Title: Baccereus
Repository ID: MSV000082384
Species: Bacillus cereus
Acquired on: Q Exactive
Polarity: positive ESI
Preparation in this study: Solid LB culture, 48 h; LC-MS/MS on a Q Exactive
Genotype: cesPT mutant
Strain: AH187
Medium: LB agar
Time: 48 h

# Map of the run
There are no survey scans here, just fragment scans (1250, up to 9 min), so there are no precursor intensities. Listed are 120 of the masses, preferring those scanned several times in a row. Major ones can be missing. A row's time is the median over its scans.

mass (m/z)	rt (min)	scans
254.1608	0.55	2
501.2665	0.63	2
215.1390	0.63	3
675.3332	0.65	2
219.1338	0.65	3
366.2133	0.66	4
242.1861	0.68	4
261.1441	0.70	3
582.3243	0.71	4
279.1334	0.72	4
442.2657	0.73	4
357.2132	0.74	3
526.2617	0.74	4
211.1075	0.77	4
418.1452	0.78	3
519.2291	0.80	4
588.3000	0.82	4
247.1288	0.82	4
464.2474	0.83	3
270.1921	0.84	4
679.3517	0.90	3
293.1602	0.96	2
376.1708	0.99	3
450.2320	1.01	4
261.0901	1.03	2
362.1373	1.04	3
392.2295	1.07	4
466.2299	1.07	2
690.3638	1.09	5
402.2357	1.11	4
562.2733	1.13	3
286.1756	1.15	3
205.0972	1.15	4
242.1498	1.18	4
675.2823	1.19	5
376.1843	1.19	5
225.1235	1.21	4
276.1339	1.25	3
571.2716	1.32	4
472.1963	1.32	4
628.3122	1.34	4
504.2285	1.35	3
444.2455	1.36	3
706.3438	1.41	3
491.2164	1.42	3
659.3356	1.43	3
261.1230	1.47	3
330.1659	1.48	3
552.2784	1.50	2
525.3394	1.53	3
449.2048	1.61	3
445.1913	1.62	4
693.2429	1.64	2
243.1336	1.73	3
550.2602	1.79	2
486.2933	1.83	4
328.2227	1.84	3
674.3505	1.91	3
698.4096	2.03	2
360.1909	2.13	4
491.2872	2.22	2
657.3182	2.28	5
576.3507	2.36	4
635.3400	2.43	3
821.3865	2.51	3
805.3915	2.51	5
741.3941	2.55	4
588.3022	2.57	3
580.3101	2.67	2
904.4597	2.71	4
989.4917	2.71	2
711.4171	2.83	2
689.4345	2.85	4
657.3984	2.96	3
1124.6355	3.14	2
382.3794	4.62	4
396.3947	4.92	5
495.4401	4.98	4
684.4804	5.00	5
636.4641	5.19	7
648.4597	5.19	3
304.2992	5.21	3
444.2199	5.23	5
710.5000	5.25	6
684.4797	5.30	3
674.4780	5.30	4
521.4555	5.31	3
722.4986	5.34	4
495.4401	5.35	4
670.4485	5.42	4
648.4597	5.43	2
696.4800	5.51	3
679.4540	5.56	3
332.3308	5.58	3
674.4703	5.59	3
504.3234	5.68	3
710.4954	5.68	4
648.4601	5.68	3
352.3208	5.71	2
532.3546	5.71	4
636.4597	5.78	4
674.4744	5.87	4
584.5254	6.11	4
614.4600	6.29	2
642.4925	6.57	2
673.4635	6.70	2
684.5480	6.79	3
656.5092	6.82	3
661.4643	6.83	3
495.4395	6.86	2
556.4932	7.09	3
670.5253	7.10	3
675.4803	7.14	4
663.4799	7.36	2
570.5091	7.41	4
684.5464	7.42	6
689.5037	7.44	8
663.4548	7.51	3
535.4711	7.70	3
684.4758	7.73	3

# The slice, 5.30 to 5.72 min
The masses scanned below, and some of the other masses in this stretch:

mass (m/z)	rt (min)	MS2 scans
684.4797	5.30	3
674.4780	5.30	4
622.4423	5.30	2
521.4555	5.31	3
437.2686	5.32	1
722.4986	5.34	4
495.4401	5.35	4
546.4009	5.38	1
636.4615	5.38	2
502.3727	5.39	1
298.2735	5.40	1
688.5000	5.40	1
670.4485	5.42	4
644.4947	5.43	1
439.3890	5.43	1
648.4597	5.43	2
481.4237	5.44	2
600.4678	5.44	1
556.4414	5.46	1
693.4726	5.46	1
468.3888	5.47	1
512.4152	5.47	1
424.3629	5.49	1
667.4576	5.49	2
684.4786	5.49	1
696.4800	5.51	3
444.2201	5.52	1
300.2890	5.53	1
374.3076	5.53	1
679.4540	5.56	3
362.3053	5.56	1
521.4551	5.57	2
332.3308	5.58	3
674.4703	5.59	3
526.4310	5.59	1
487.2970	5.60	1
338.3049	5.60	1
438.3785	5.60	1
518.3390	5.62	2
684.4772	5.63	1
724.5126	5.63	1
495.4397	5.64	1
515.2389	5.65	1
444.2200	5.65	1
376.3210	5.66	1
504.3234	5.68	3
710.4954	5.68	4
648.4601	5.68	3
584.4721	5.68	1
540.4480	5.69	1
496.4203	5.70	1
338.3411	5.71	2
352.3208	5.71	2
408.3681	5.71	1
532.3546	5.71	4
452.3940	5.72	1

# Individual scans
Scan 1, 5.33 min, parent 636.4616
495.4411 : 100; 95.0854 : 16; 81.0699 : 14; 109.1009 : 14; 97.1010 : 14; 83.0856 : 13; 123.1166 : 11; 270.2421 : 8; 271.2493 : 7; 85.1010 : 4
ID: Fragments: 495.4411 C31H59O4+, 95.0854 C7H11+, 81.0699 C6H9+. Lipid: PE 28:0 (C33H66NO8P, [M+H]+).

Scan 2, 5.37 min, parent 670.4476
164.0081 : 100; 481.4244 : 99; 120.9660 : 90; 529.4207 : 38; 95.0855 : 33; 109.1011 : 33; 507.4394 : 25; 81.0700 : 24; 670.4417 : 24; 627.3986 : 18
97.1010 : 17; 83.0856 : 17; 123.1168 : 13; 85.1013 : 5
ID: Fragment formulas: 481.4244 C31H58FS+, 120.9660 C2HF3K+, 109.1011 C8H13+, 95.0855 C7H11+. Best formula C34H64F3N5S as [M+K]+; not identified further.

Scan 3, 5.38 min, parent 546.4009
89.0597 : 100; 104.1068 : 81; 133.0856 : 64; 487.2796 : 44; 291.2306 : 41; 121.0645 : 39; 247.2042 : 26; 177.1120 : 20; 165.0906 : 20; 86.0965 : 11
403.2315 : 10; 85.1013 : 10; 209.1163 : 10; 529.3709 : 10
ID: Assigned product ions: 403.2315 C20H35O8+, 291.2306 C19H31O2+, 165.0906 C10H13O2+, 121.0645 C8H9O+. Ion formula C29H56NO8+; adduct and structure open. Likely class: Phenol ethers.

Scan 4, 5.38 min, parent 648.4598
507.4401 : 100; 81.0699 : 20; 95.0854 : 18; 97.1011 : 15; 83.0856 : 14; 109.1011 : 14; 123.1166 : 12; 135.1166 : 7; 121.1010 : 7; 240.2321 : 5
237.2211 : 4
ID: Assigned ions: 507.4401 C32H59O4+, 95.0854 C7H11+, 81.0699 C6H9+. Lipid: PE 29:1 (C34H66NO8P, [M+H]+).

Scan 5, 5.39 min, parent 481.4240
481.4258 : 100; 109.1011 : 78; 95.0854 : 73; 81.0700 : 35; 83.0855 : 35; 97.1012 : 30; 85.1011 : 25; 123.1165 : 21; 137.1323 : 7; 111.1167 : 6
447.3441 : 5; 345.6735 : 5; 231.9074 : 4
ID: Fragment formulas: 109.1011 C8H13+, 97.1012 C7H13+, 95.0854 C7H11+, 85.1011 C6H13+, 83.0855 C6H11+, 81.0700 C6H9+. Ion formula C30H57O4+; adduct and structure open.

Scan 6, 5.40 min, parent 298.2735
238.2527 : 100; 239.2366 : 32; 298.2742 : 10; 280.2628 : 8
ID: Fragment formulas: 280.2628 C18H34NO+, 239.2366 C16H31O+, 238.2527 C16H32N+. Ion formula C18H36NO2+; adduct and structure open.

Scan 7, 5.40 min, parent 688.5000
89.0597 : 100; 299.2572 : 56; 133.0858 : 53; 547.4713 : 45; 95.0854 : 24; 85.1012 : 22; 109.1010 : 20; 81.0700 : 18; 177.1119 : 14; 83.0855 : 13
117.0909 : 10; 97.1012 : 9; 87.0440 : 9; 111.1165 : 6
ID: Formula candidates: C37H70NO10+, score 0.52. The first would be C37H66O10 as [M+NH4]+. Assuming C37H70NO10+: assigned product ions: 547.4713 C35H63O4+, 299.2572 C18H35O3+.

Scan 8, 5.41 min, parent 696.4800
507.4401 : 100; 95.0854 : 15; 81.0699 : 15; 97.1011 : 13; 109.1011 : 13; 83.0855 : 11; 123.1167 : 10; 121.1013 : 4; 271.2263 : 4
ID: Fragments: 507.4401 C32H59O4+, 109.1011 C8H13+, 97.1011 C7H13+, 95.0854 C7H11+, 83.0855 C6H11+, 81.0699 C6H9+. [M+NH4]+ of PG 29:1, C35H67O10P (rule-based lipid annotation).

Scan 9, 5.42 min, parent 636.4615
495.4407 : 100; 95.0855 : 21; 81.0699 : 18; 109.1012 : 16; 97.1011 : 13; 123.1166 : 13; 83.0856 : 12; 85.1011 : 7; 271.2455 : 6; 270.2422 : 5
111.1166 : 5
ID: Fragment formulas: 495.4407 C31H59O4+, 123.1166 C9H15+, 109.1012 C8H13+, 97.1011 C7H13+, 95.0855 C7H11+, 81.0699 C6H9+. PE 28:0, C33H66NO8P, [M+H]+; phosphatidylethanolamine by its class-specific fragments. Only the total of carbons and double bonds is known.

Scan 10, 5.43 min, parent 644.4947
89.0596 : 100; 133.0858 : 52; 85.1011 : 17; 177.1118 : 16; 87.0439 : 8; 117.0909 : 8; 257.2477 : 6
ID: Fragments: 177.1118 C8H17O4+, 133.0858 C6H13O3+, 117.0909 C6H13O2+, 89.0596 C4H9O2+, 87.0439 C4H7O2+, 85.1011 C6H13+. Tentatively CCCCCCCCCCCCOCCOCCOCCOCCOCCOCCOCCOCCOCCOCCO or a related isomer (C32H66O11, [M+NH4]+).

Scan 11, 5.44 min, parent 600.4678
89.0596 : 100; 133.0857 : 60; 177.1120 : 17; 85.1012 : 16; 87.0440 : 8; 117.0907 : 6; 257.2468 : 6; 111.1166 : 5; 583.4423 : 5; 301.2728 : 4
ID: Tentatively CCCCCCCCCCOCC(C)OCC(C)OCCOCCOCCOCCOCCOCCOCCO or a related isomer (C30H62O10, [M+NH4]+).

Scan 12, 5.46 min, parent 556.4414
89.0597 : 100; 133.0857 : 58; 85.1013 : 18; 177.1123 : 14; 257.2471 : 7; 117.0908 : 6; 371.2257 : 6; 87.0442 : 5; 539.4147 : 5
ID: Assigned ions: 257.2471 C16H33O2+, 177.1123 C8H17O4+, 133.0857 C6H13O3+, 117.0908 C6H13O2+, 89.0597 C4H9O2+, 85.1013 C6H13+. Tentatively Octaethylene glycol monododecyl ether, CCCCCCCCCCCCOCCOCCOCCOCCOCCOCCOCCOCCO or a related isomer (C28H58O9, [M+NH4]+).

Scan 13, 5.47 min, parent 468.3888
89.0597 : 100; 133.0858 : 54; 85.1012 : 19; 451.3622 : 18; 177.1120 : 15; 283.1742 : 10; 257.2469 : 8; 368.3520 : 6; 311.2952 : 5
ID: Losses from the precursor: NH3 to 451.3622. Peaks explained: 451.3622 C24H51O7+, 283.1742 C12H27O7+, 85.1012 C6H13+. Ion C24H54NO7+, likely [M+NH4]+ of C24H50O7; structure open. Likely class: Organooxygen compounds.
Ranked candidates for C24H50O7 [M+NH4]+: Hexaethylene glycol monododecyl ether, CCCCCCCCCCCCOCCOCCOCCOCCOCCOCCO: 0.38; CCCCCCCCCCC(C)OCCOCCOCCOCCOCCOCCO (in silico): 0.05; not listed: 0.57

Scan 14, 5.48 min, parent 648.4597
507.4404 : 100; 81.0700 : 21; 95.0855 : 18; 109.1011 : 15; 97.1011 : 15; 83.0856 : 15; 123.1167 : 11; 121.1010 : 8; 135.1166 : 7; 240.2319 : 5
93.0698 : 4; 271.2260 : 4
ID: Peaks explained: 507.4404 C32H59O4+, 81.0700 C6H9+. phosphatidylethanolamine; PE 29:1; C34H66NO8P; [M+H]+.

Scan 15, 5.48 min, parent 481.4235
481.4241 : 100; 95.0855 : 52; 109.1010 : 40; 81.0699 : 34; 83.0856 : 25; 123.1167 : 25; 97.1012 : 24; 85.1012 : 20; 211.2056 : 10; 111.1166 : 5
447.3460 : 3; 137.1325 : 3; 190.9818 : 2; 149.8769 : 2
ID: Assigned ions: 123.1167 C9H15+, 109.1010 C8H13+, 97.1012 C7H13+, 95.0855 C7H11+, 83.0856 C6H11+, 81.0699 C6H9+. Best ion formula, uncertain: C30H57O4+.

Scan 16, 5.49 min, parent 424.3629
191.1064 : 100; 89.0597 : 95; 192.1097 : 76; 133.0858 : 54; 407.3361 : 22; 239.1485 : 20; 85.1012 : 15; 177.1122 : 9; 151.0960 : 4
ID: Losses from the precursor: NH3 to 407.3361. Ion formula C22H50NO6+; adduct and structure open.

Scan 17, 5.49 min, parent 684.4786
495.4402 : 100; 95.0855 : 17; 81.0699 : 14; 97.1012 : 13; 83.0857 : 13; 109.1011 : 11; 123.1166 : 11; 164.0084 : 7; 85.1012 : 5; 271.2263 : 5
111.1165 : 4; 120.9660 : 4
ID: Assigned ions: 495.4402 C31H59O4+, 95.0855 C7H11+. [M+NH4]+ of PG 28:0, C34H67O10P (rule-based lipid annotation). Only the total of carbons and double bonds is known.

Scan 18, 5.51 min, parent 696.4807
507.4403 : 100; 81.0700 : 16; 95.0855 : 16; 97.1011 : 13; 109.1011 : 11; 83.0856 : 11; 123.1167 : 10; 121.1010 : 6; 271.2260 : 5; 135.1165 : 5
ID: Fragment formulas: 507.4403 C32H59O4+, 95.0855 C7H11+, 81.0700 C6H9+. [M+NH4]+ of PG 29:1, C35H67O10P (rule-based lipid annotation). Only the total of carbons and double bonds is known.

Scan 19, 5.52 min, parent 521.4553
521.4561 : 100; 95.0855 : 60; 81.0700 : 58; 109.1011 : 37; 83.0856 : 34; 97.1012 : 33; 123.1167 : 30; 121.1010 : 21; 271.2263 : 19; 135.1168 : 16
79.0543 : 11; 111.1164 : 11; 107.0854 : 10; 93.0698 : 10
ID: Peaks explained: 95.0855 C7H11+, 81.0700 C6H9+. Ion formula C33H61O4+; adduct and structure open. Likely class: Glycerolipids.

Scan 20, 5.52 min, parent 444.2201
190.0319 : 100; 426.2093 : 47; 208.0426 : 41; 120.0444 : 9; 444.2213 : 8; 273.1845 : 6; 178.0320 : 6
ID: Assigned ions: 426.2093 C25H32NO3S+, 273.1845 C18H25O2+, 208.0426 C10H10NO2S+, 190.0319 C10H8NOS+, 178.0320 C9H8NOS+, 120.0444 C7H6NO+. Ion C25H34NO4S+, likely [M+H]+ of C25H33NO4S; structure open.

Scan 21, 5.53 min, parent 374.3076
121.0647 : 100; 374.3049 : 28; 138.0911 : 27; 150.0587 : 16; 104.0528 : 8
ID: By mass alone: 138.0911 C8H12NO+, 121.0647 C8H9O+.

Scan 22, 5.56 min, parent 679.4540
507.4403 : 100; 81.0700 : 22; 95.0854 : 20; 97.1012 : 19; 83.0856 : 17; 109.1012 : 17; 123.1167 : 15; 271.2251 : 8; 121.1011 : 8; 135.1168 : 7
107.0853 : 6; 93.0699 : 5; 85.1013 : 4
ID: Elutes with scan 8, and together they fit one molecule, C35H67O10P, as [M+NH4]+ there and [M+H]+ here. The ion is then C35H68O10P+.

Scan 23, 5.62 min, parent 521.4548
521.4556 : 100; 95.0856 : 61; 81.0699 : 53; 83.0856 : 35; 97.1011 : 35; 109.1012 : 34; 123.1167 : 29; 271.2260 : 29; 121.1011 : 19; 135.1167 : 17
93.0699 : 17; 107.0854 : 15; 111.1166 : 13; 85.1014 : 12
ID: Ion C33H61O4+, likely [M+H-H2O]+ of C33H62O5; structure open. Likely class: Glycerolipids.

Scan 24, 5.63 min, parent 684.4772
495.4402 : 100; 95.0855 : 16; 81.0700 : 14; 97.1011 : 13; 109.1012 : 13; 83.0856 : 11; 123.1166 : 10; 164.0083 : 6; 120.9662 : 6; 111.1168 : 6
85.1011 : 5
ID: Assigned ions: 495.4402 C31H59O4+, 97.1011 C7H13+, 95.0855 C7H11+, 81.0700 C6H9+. [M+NH4]+ of PG 28:0, C34H67O10P (rule-based lipid annotation).

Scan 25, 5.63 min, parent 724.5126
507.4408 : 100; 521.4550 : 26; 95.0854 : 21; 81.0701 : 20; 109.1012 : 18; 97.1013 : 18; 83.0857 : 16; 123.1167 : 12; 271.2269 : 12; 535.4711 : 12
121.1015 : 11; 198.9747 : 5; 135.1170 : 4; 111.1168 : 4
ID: Assigned product ions: 521.4550 C33H61O4+, 507.4408 C32H59O4+, 95.0854 C7H11+, 81.0701 C6H9+. Ion C37H75NO10P+, likely [M+NH4]+ of C37H71O10P; structure open.

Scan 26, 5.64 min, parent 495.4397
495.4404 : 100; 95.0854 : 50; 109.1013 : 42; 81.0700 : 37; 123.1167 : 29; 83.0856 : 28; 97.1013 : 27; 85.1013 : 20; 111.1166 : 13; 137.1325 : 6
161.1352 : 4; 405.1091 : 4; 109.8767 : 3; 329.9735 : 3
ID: Fragments: 109.1013 C8H13+, 95.0854 C7H11+, 81.0700 C6H9+. Best ion formula, uncertain: C31H59O4+.

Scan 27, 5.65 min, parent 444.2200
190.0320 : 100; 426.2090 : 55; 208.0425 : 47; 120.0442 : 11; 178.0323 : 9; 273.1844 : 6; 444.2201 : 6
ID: Peaks explained: 426.2090 C25H32NO3S+, 208.0425 C10H10NO2S+, 190.0320 C10H8NOS+. Ion C25H34NO4S+, likely [M+H]+ of C25H33NO4S; structure open.

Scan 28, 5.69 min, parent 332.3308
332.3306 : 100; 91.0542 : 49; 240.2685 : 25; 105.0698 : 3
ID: Assigned product ions: 240.2685 C16H34N+, 105.0698 C8H9+, 91.0542 C7H7+. Ion formula C23H42N+; adduct and structure open.

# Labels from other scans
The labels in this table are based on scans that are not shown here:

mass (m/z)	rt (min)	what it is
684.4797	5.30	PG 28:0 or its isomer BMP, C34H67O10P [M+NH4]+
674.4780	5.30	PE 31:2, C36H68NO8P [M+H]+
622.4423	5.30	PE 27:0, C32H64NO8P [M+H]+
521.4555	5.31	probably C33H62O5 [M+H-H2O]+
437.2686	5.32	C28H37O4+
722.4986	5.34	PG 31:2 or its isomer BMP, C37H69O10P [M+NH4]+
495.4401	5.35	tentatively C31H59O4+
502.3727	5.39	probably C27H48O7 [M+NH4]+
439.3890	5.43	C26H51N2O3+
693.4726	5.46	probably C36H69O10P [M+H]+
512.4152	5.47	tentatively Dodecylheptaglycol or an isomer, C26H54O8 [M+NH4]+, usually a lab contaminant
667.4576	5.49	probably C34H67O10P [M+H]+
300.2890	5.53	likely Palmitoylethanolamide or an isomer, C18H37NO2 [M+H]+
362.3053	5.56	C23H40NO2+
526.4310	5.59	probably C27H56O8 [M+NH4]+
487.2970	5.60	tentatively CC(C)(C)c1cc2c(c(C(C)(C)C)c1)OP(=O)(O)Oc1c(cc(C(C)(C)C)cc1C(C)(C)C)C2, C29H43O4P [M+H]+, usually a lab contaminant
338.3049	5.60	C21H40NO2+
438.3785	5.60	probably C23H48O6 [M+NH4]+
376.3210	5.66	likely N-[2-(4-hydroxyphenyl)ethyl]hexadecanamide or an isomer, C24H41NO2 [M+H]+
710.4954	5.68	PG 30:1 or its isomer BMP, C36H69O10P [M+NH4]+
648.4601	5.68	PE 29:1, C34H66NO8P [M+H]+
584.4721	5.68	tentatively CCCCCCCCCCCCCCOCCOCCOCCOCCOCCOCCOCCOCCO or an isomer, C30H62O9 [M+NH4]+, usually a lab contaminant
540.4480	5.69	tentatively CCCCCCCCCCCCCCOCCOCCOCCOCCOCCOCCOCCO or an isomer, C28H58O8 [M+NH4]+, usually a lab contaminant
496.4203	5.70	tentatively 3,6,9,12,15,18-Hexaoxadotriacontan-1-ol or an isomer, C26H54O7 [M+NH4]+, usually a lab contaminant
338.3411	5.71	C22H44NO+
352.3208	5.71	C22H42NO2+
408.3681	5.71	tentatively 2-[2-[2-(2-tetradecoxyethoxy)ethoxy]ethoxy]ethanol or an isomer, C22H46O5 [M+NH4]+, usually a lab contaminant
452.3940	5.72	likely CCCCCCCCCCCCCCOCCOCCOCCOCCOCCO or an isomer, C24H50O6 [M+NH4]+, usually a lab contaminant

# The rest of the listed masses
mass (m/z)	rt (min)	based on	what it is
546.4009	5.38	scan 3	C29H56NO8+
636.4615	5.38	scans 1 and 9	PE 28:0, C33H66NO8P [M+H]+
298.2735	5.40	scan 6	C18H36NO2+
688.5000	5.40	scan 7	unassigned
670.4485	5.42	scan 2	probably C34H64F3N5S [M+K]+
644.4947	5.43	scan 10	tentatively CCCCCCCCCCCCOCCOCCOCCOCCOCCOCCOCCOCCOCCOCCO or an isomer, C32H66O11 [M+NH4]+, usually a lab contaminant
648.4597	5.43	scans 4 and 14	PE 29:1, C34H66NO8P [M+H]+
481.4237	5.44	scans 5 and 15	C30H57O4+
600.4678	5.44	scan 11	tentatively CCCCCCCCCCOCC(C)OCC(C)OCCOCCOCCOCCOCCOCCOCCO or an isomer, C30H62O10 [M+NH4]+, usually a lab contaminant
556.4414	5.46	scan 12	tentatively Octaethylene glycol monododecyl ether or an isomer, C28H58O9 [M+NH4]+, usually a lab contaminant
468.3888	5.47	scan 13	probably C24H50O7 [M+NH4]+, in a PEG-type series, so probably a contaminant
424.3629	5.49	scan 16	C22H50NO6+, in a PEG-type series, so probably a contaminant
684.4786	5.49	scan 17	PG 28:0 or its isomer BMP, C34H67O10P [M+NH4]+
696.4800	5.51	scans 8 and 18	PG 29:1 or its isomer BMP, C35H67O10P [M+NH4]+
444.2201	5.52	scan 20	probably C25H33NO4S [M+H]+
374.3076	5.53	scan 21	unassigned
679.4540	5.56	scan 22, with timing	probably [M+H]+ of the molecule that gives 696.4800 (PG 29:1 or its isomer BMP)
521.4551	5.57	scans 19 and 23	probably C33H62O5 [M+H-H2O]+
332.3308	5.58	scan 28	C23H42N+
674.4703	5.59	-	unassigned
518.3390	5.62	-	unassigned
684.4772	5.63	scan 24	PG 28:0 or its isomer BMP, C34H67O10P [M+NH4]+
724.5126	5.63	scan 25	probably C37H71O10P [M+NH4]+
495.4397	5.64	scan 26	tentatively C31H59O4+
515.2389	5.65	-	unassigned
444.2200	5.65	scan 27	probably C25H33NO4S [M+H]+
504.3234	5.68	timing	probably [M+NH4]+ of the molecule that gives 487.2970 (C29H43O4P), usually a lab contaminant
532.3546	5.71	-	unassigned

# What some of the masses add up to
- At 5.51 min, 2 masses probably come from one molecule, PG 29:1 or its isomer BMP (C35H67O10P): 696.4800 [M+NH4]+ and 679.4540 [M+H]+.
- At 5.60 min, 2 masses probably come from one molecule, tentatively CC(C)(C)c1cc2c(c(C(C)(C)C)c1)OP(=O)(O)Oc1c(cc(C(C)(C)C)cc1C(C)(C)C)C2 (C29H43O4P), usually a lab contaminant: 487.2970 [M+H]+ and 504.3234 [M+NH4]+.